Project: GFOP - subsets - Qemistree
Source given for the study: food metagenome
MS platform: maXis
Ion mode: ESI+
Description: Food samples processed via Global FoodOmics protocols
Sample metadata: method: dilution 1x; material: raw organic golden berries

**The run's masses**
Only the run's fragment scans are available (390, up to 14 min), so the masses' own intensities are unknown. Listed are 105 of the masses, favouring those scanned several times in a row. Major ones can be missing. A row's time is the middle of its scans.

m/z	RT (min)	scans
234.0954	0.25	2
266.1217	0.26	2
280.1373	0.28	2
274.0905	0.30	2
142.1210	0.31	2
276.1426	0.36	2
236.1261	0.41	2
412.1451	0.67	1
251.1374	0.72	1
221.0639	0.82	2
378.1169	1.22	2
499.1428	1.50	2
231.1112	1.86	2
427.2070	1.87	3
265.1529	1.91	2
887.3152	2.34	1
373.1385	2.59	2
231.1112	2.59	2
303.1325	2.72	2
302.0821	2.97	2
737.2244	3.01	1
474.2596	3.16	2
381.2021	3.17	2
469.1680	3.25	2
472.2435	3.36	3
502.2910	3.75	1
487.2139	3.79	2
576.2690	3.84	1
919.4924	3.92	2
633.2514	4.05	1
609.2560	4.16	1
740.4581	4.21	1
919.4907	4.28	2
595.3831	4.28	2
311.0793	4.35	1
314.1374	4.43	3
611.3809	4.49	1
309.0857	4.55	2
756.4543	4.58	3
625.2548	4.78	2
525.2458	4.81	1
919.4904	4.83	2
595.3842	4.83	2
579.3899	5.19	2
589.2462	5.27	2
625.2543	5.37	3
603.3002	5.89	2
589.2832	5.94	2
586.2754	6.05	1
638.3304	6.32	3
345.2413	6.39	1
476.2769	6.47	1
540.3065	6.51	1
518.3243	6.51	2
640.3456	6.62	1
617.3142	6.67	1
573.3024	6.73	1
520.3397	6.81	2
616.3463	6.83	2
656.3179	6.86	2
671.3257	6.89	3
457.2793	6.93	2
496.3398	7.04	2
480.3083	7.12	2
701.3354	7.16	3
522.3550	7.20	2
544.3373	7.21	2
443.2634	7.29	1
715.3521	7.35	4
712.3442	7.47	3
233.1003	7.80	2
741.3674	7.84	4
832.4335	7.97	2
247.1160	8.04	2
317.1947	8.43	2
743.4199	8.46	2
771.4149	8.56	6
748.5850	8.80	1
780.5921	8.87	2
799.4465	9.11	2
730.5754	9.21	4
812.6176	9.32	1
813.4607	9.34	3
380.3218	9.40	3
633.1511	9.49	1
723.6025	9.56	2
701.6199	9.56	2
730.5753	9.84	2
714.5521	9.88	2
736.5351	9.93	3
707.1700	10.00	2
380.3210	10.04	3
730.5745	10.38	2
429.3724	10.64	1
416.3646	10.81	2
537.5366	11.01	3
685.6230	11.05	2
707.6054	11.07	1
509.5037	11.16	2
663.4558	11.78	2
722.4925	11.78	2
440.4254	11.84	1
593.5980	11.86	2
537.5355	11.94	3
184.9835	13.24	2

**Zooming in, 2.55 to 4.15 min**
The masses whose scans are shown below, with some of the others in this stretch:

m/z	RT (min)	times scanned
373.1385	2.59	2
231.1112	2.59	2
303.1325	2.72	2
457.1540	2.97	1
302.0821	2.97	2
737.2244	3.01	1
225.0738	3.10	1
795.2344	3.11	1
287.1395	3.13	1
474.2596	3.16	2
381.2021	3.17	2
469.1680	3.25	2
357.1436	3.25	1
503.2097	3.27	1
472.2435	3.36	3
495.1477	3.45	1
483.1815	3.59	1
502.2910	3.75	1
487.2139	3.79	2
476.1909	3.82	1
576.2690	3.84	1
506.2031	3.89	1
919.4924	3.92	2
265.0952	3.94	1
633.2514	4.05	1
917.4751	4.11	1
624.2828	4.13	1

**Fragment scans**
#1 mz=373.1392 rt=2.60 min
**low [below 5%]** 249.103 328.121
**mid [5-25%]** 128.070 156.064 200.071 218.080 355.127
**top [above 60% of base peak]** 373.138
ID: Losses from the precursor: H2O to 355.127. Tentative formulas, best first: C16H25N2O6S+ 0.19.

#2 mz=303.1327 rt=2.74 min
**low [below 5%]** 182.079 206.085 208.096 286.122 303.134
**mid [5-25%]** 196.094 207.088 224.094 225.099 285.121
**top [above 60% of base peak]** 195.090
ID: [M+H]+ of C16H18N2O4; best candidate, uncertain: Aspergillspin B, OCC(O)C(O)CC(O)c1nccc2c1[nH]c1ccccc12. Likely class: Harmala alkaloids.
Ranked candidates for C16H18N2O4 [M+H]+:
- Aspergillspin B, OCC(O)C(O)CC(O)c1nccc2c1[nH]c1ccccc12 63%
- not listed 37%
Assigned peaks:
- m/z 303.134 precursor
- m/z 285.121 C16H17N2O3+ (loss of H2O)
- m/z 225.099 C14H13N2O+ (loss of C2H6O3)
- m/z 208.096 C11H14NO3+ (loss of C5H5NO)
- m/z 195.090 C13H11N2+ (loss of C3H8O4)

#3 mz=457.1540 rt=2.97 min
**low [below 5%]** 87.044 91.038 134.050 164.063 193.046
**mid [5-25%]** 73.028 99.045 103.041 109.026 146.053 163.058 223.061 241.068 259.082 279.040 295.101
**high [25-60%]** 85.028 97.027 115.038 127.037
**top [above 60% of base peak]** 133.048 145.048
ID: Ion formula C17H29O14+; adduct and structure open. Likely class: Organooxygen compounds.
Assigned peaks:
- m/z 295.101 C11H19O9+ (loss of C6H10O5)
- m/z 241.068 C11H13O6+
- m/z 223.061 C11H11O5+
- m/z 163.058 C6H11O5+
- m/z 145.048 C6H9O4+
- m/z 133.048 C5H9O4+
- m/z 127.037 C6H7O3+
- m/z 115.038 C5H7O3+
- m/z 109.026 C6H5O2+
- m/z 99.045 C5H7O2+
- m/z 97.027 C5H5O2+
- m/z 91.038 C3H7O3+
- m/z 87.044 C4H7O2+
- m/z 85.028 C4H5O2+
- m/z 73.028 C3H5O2+

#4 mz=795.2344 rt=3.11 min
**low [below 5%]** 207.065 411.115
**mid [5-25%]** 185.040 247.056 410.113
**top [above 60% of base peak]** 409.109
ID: Ion formula C34H44NaO20+; adduct and structure open.
Assigned peaks:
- m/z 185.040 C6H10NaO5+

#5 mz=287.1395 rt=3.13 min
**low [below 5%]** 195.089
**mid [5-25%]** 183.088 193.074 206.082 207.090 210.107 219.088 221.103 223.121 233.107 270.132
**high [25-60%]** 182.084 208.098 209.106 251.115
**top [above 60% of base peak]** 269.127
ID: C16H19N2O3+; most likely C16H18N2O3 as [M+H]+. No structure assigned. Likely class: Harmala alkaloids.
Ranked candidates for C16H18N2O3 [M+H]+:
- 5-(9H-pyrido[3,4-b]indol-1-yl)pentane-1,2,5-triol, OCC(O)CCC(O)c1nccc2c1[nH]c1ccccc12 (in silico) 7%
- CC(C(O)CO)C(O)c1nccc2c1[nH]c1ccccc12 (in silico) 5%
- OCC(O)C(O)CCc1nccc2c1[nH]c1ccccc12 (in silico) 3%
- not listed 85%
Assigned peaks:
- m/z 269.127 C16H17N2O2+ (loss of H2O)
- m/z 251.115 C16H15N2O+ (loss of 2 H2O)
- m/z 233.107 C16H13N2+ (loss of 3 H2O)
- m/z 223.121 C15H15N2+ (loss of CH2O2 + H2O)
- m/z 219.088 C15H11N2+
- m/z 209.106 C14H13N2+ (loss of C2H6O3)
- m/z 207.090 C14H11N2+
- m/z 195.089 C13H11N2+ (loss of C3H8O3)
- m/z 193.074 C13H9N2+

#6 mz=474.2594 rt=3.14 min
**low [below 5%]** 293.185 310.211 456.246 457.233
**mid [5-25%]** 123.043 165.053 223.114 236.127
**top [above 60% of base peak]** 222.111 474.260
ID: Likely Di-dihydrocaffeoyl spermidine, O=C(CCc1ccc(O)c(O)c1)NCCCCNCCCNC(=O)CCc1ccc(O)c(O)c1 (C25H35N3O6, [M+H]+). Likely class: Phenols.
Ranked candidates for C25H35N3O6 [M+H]+:
- Di-dihydrocaffeoyl spermidine, O=C(CCc1ccc(O)c(O)c1)NCCCCNCCCNC(=O)CCc1ccc(O)c(O)c1 80%
- NCCCCN(CCCNC(=O)CCc1ccc(O)c(O)c1)C(=O)CCc1ccc(O)c(O)c1 6%
- NCCCNCCCCN(C(=O)CCc1ccc(O)c(O)c1)C(=O)CCc1ccc(O)c(O)c1 3%
- NCCCN(CCCCNC(=O)CCc1ccc(O)c(O)c1)C(=O)CCc1ccc(O)c(O)c1 3%
- not listed 8%
Assigned peaks:
- m/z 474.260 precursor
- m/z 236.127 C13H18NO3+ (piece *CCCCNC(=O)CCc1ccc(O)c(O)c1)
- m/z 222.111 C12H16NO3+ (piece *CCCNC(=O)CCc1ccc(O)c(O)c1)
- m/z 165.053 C9H9O3+ (piece *C(=O)CCc1ccc(O)c(O)c1)
- m/z 123.043 C7H7O2+ (piece *Cc1ccc(O)c(O)c1)

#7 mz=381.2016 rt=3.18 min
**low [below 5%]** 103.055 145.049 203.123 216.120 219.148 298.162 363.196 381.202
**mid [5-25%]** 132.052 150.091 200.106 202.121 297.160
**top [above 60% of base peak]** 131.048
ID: C19H29N2O6+; most likely C19H28N2O6 as [M+H]+. No structure assigned.
Ranked candidates for C19H28N2O6 [M+H]+:
- O=C(C=Cc1ccccc1)NCCCCNCC(=O)C(O)C(O)C(O)CO (in silico) 19%
- not listed 81%
Assigned peaks:
- m/z 381.202 precursor
- m/z 297.160 C18H21N2O2+
- m/z 202.121 C13H16NO+ (loss of C6H13NO5)
- m/z 200.106 C13H14NO+ (loss of C6H15NO5)
- m/z 150.091 C9H12NO+
- m/z 131.048 C9H7O+
- m/z 103.055 C8H7+

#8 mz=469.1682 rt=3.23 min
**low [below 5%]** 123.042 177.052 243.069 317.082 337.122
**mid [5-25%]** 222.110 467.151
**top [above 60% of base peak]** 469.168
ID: Ion formula C20H30NaO11+; adduct and structure open. Likely class: Organooxygen compounds. A better scan would help confirm this.
Assigned peaks:
- m/z 469.168 precursor
- m/z 337.122 C15H22NaO7+ (loss of C5H8O4)
- m/z 243.069 C7H15O9+

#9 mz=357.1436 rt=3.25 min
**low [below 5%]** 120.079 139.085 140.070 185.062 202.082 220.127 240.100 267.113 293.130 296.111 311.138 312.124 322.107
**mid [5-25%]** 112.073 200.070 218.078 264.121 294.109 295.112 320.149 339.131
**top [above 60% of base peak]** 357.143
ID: Losses from the precursor: H2O to 339.131, H2O + NH3 to 322.107, CH2O2 to 311.138. Tentative formulas, best first: C14H26N2NaO5S+ 0.11.

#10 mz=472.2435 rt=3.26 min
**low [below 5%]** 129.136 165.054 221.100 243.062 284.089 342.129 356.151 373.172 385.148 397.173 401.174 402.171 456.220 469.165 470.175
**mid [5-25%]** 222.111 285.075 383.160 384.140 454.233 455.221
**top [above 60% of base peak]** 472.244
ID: C25H34N3O6+; most likely C25H33N3O6 as [M+H]+. No structure assigned.
Assigned peaks:
- m/z 472.244 precursor
- m/z 454.233 C25H32N3O5+ (loss of H2O)
- m/z 397.173 C22H25N2O5+ (loss of C3H9NO)
- m/z 384.140 C21H22NO6+ (loss of C4H12N2)
- m/z 373.172 C20H25N2O5+ (loss of C5H9NO)
- m/z 342.129 C19H20NO5+ (loss of C6H14N2O)
- m/z 285.075 C16H13O5+ (loss of C9H21N3O)
- m/z 243.062 C14H11O4+
- m/z 222.111 C12H16NO3+
- m/z 221.100 C9H17O6+
- m/z 165.054 C9H9O3+

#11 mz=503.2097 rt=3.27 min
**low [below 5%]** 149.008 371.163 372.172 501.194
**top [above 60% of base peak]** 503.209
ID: Tentative composition C21H36NaO12+. This ion alone may not settle the call.
Assigned peaks:
- m/z 503.209 precursor
- m/z 371.163 C16H28NaO8+ (loss of C5H8O4)
- m/z 149.008 C4H5O6+

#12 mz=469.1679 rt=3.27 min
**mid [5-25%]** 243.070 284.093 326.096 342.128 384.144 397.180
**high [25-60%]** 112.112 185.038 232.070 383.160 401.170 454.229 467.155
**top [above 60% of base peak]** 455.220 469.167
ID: Ion formula C20H30NaO11+; adduct and structure open. A better scan would help confirm this.

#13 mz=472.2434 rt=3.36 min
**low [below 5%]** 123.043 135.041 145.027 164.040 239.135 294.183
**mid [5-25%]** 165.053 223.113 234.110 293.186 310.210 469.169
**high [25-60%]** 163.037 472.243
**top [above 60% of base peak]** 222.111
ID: [M+H]+ of C25H33N3O6; best candidate, uncertain: O=C(C=Cc1ccc(O)c(O)c1)NCCCCNCCCNC(=O)CCc1ccc(O)c(O)c1. Likely class: Phenols.
Ranked candidates for C25H33N3O6 [M+H]+:
- O=C(C=Cc1ccc(O)c(O)c1)NCCCCNCCCNC(=O)CCc1ccc(O)c(O)c1 61%
- not listed 39%
Assigned peaks:
- m/z 472.243 precursor
- m/z 310.210 C16H28N3O3+ (loss of C9H6O3)
- m/z 234.110 C13H16NO3+
- m/z 222.111 C12H16NO3+
- m/z 165.053 C9H9O3+
- m/z 163.037 C9H7O3+

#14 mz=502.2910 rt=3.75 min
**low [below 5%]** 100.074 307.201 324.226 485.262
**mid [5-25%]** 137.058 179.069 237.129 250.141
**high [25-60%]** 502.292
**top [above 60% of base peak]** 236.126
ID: C27H40N3O6+; most likely C27H39N3O6 as [M+H]+. No structure assigned. Likely class: Phenols.
Ranked candidates for C27H39N3O6 [M+H]+:
- COc1cc(CCC(=O)NCCCCNCCCNC(=O)CCc2ccc(O)c(OC)c2)ccc1O (in silico) 16%
- COc1ccc(CCC(=O)NCCCCNCCCNC(=O)CCc2ccc(OC)c(O)c2)cc1O (in silico) 3%
- not listed 81%
Assigned peaks:
- m/z 502.292 precursor
- m/z 250.141 C14H20NO3+
- m/z 236.126 C13H18NO3+
- m/z 179.069 C10H11O3+
- m/z 137.058 C8H9O2+

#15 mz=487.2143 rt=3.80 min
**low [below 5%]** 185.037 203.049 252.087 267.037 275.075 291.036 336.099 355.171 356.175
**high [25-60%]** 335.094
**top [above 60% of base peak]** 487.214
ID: C21H36NaO11+; most likely C21H36O11 as [M+Na]+. No structure assigned.
Assigned peaks:
- m/z 487.214 precursor
- m/z 355.171 C16H28NaO7+ (loss of C5H8O4)
- m/z 275.075 C11H15O8+

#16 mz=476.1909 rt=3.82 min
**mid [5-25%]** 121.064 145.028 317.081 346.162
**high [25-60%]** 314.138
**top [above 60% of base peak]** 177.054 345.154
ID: C24H30NO9+; most likely C24H29NO9 as [M+H]+. No structure assigned. Likely class: Organooxygen compounds.
Ranked candidates for C24H29NO9 [M+H]+:
- COc1cc(C=CC(=O)NCCc2ccc(O)cc2)ccc1OC1OC(CO)C(O)C(O)C1O 47%
- N-feruloyl tyramine-4-O-glucoside, COc1cc(C=CC(=O)NCCc2ccc(OC3OC(CO)C(O)C(O)C3O)cc2)ccc1O 30%
- not listed 23%
Assigned peaks:
- m/z 346.162 C19H24NO5+ (loss of C5H6O4)
- m/z 317.081 C13H17O9+ (loss of C11H13N)
- m/z 314.138 C18H20NO4+ (loss of C6H10O5)
- m/z 177.054 C10H9O3+
- m/z 145.028 C9H5O2+
- m/z 121.064 C8H9O+

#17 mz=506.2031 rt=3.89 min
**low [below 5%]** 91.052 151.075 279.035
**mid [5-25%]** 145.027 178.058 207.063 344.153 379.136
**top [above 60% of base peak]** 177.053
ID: Ion formula C25H32NO10+; adduct and structure open. Likely class: Organooxygen compounds.
Assigned peaks:
- m/z 379.136 C19H23O8+ (loss of C6H9NO2)
- m/z 207.063 C11H11O4+
- m/z 177.053 C10H9O3+
- m/z 151.075 C9H11O2+
- m/z 145.027 C9H5O2+
- m/z 91.052 C7H7+

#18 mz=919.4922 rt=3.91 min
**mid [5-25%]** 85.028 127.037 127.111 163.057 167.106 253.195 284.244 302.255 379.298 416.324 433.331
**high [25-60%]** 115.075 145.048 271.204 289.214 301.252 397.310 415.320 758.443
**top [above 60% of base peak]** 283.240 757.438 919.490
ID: C45H75O19+; most likely C45H74O19 as [M+H]+. No structure assigned. Likely class: Steroids and steroid derivatives.
Assigned peaks:
- m/z 919.490 precursor
- m/z 757.438 C39H65O14+ (loss of C6H10O5)
- m/z 433.331 C27H45O4+
- m/z 415.320 C27H43O3+
- m/z 397.310 C27H41O2+
- m/z 301.252 C21H33O+
- m/z 289.214 C19H29O2+
- m/z 283.240 C21H31+
- m/z 271.204 C19H27O+
- m/z 253.195 C19H25+
- m/z 167.106 C10H15O2+
- m/z 163.057 C6H11O5+
- m/z 145.048 C6H9O4+
- m/z 127.111 C8H15O+
- m/z 127.037 C6H7O3+
- m/z 115.075 C6H11O2+
- m/z 85.028 C4H5O2+

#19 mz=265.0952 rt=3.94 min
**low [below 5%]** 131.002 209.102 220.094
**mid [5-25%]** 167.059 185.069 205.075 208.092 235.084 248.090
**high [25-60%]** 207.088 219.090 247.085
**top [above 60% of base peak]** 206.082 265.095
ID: Likely Perlolyrine, OCc1ccc(-c2nccc3c2[nH]c2ccccc23)o1 (C16H12N2O2, [M+H]+).
Ranked candidates for C16H12N2O2 [M+H]+:
- Perlolyrine, OCc1ccc(-c2nccc3c2[nH]c2ccccc23)o1 74%
- not listed 26%
Assigned peaks:
- m/z 265.095 precursor
- m/z 247.085 C16H11N2O+ (loss of H2O)
- m/z 235.084 C15H11N2O+ (loss of CH2O)
- m/z 219.090 C15H11N2+ (loss of CH2O2)
- m/z 205.075 C14H9N2+ (loss of C2H4O2)
- m/z 185.069 C11H9N2O+ (loss of C5H4O)
- m/z 167.059 C11H7N2+ (piece *c1nccc2c1[nH]c1ccccc12)

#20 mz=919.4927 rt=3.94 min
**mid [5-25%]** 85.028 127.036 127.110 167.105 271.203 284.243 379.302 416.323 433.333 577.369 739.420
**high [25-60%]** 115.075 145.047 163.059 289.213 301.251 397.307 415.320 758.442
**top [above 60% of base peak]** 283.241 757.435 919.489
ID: C45H75O19+; most likely C45H74O19 as [M+H]+. No structure assigned. Likely class: Steroids and steroid derivatives.
Assigned peaks:
- m/z 919.489 precursor
- m/z 757.435 C39H65O14+ (loss of C6H10O5)
- m/z 739.420 C39H63O13+ (loss of C6H12O6)
- m/z 577.369 C33H53O8+
- m/z 415.320 C27H43O3+
- m/z 397.307 C27H41O2+
- m/z 379.302 C20H43O6+
- m/z 301.251 C21H33O+
- m/z 289.213 C19H29O2+
- m/z 283.241 C21H31+
- m/z 271.203 C19H27O+
- m/z 167.105 C10H15O2+
- m/z 163.059 C6H11O5+
- m/z 145.047 C6H9O4+
- m/z 127.110 C8H15O+
- m/z 127.036 C6H7O3+
- m/z 115.075 C6H11O2+
- m/z 85.028 C4H5O2+

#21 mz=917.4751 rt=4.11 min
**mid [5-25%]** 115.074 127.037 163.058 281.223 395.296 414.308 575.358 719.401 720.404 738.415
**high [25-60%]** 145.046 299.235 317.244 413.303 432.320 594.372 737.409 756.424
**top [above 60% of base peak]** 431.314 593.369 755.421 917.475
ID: [M+H]+ of C45H72O19; a weak lead is CC1CCC2(OC1)OC1CC3C4CCC5CC(OC6OC(CO)C(OC7OC(CO)C(OC8OC(CO)C(O)C(O)C8O)C(O)C7O)C(O)C6O)CCC5(C)C4CC(=O)C3(C)C1C2C or something close to it. Likely class: Steroids and steroid derivatives.
Assigned peaks:
- m/z 917.475 precursor
- m/z 593.369 C33H53O9+
- m/z 431.314 C27H43O4+
- m/z 413.303 C27H41O3+
- m/z 317.244 C21H33O2+
- m/z 299.235 C21H31O+
- m/z 281.223 C21H29+
- m/z 163.058 C6H11O5+
- m/z 127.037 C6H7O3+
- m/z 115.074 C6H11O2+

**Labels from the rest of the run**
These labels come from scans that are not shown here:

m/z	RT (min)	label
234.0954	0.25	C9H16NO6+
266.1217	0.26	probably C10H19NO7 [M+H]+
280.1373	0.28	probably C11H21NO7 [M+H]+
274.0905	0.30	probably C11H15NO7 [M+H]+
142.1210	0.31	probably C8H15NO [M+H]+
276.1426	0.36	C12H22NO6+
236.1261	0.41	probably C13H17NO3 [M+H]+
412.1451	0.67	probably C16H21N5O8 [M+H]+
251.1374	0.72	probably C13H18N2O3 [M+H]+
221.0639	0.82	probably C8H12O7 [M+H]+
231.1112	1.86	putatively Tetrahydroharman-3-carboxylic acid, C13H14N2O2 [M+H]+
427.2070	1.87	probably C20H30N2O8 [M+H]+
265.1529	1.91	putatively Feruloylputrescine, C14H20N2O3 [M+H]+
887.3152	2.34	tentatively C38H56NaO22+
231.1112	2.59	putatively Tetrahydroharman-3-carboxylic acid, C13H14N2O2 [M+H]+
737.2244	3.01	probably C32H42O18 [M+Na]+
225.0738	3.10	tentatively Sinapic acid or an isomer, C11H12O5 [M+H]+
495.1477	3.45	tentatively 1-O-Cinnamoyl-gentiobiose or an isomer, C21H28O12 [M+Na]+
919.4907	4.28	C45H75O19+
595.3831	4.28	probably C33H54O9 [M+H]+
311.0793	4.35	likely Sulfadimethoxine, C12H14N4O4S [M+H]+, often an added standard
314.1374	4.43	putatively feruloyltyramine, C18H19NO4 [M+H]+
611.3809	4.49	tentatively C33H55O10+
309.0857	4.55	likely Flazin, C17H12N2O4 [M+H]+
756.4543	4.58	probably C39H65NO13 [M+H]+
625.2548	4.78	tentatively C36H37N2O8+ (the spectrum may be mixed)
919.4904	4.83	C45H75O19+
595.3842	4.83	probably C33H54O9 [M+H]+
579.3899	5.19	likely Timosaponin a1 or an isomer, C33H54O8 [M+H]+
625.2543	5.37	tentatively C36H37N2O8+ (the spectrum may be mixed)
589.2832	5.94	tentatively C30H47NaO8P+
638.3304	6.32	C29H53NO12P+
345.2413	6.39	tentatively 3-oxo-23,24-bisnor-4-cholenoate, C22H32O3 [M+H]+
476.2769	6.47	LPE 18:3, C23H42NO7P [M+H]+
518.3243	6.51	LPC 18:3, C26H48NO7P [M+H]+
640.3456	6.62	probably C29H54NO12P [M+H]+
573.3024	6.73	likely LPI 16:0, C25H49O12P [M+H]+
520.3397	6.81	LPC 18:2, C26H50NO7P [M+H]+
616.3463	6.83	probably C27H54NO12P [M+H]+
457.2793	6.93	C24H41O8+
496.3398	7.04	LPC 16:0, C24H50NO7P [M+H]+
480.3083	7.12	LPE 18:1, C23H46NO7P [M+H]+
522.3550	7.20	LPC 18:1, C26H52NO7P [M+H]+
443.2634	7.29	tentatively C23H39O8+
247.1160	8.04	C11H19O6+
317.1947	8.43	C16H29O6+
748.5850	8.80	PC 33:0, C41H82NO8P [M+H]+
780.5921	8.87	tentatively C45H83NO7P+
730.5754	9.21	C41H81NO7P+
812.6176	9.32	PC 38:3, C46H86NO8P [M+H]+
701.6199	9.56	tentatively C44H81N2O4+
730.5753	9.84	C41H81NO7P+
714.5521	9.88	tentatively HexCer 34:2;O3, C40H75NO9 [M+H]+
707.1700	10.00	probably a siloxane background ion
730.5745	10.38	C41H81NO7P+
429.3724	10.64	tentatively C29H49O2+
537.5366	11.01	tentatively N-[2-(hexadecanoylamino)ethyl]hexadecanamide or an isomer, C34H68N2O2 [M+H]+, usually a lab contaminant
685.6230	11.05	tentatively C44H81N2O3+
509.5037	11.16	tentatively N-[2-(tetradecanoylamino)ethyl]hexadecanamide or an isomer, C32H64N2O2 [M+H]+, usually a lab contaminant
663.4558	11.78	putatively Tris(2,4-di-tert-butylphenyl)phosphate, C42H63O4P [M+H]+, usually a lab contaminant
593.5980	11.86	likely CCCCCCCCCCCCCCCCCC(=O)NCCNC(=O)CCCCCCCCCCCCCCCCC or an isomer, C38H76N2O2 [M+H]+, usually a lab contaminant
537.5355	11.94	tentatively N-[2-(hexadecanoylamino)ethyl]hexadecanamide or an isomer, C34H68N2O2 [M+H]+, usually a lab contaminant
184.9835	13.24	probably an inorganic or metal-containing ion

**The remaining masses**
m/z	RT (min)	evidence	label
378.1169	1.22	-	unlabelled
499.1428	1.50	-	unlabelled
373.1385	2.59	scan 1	unlabelled
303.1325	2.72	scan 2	tentatively Aspergillspin B, C16H18N2O4 [M+H]+
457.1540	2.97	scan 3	C17H29O14+
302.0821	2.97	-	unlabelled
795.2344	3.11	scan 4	C34H44NaO20+
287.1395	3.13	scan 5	probably C16H18N2O3 [M+H]+
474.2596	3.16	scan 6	likely Di-dihydrocaffeoyl spermidine, C25H35N3O6 [M+H]+
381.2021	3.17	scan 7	probably C19H28N2O6 [M+H]+
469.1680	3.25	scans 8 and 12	probably C20H30NaO11+
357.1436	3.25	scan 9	unlabelled
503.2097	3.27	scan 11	tentatively C21H36NaO12+
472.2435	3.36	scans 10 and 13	tentatively O=C(C=Cc1ccc(O)c(O)c1)NCCCCNCCCNC(=O)CCc1ccc(O)c(O)c1, C25H33N3O6 [M+H]+
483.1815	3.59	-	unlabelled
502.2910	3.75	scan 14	probably C27H39N3O6 [M+H]+
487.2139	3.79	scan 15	probably C21H36O11 [M+Na]+
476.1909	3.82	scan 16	probably C24H29NO9 [M+H]+
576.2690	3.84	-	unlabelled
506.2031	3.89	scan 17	C25H32NO10+
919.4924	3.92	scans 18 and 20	probably C45H74O19 [M+H]+
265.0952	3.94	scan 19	likely Perlolyrine, C16H12N2O2 [M+H]+
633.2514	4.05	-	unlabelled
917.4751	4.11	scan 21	tentatively CC1CCC2(OC1)OC1CC3C4CCC5CC(OC6OC(CO)C(OC7OC(CO)C(OC8OC(CO)C(O)C(O)C8O)C(O)C7O)C(O)C6O)CCC5(C)C4CC(=O)C3(C)C1C2C or an isomer, C45H72O19 [M+H]+
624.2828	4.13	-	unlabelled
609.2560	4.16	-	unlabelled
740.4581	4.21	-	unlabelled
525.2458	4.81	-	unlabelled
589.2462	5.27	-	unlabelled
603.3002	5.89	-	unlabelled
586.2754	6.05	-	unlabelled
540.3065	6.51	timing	probably [M+Na]+ of the molecule that gives 518.3243 (LPC 18:3)
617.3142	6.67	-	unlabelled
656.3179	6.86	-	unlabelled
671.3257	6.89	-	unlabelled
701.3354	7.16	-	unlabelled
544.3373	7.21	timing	probably [M+Na]+ of the molecule that gives 522.3550 (LPC 18:1)
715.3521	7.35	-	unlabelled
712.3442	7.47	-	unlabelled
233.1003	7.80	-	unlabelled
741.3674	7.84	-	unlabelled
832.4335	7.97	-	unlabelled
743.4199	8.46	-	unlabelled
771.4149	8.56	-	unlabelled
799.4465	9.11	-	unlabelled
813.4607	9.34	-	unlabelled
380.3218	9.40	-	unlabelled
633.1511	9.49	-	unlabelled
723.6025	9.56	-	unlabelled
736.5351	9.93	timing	probably [M+Na]+ of the molecule that gives 714.5521 (tentatively HexCer 34:2;O3)
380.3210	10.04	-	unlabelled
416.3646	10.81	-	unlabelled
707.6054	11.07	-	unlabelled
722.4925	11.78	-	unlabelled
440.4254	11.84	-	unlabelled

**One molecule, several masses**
- At 6.51 min, 2 masses probably come from one molecule, LPC 18:3 (C26H48NO7P): 518.3243 [M+H]+ and 540.3065 [M+Na]+.
- At 7.20 min, 2 masses probably come from one molecule, LPC 18:1 (C26H52NO7P): 522.3550 [M+H]+ and 544.3373 [M+Na]+.
- At 9.88 min, 2 masses probably come from one molecule, tentatively HexCer 34:2;O3 (C40H75NO9): 714.5521 [M+H]+ and 736.5351 [M+Na]+.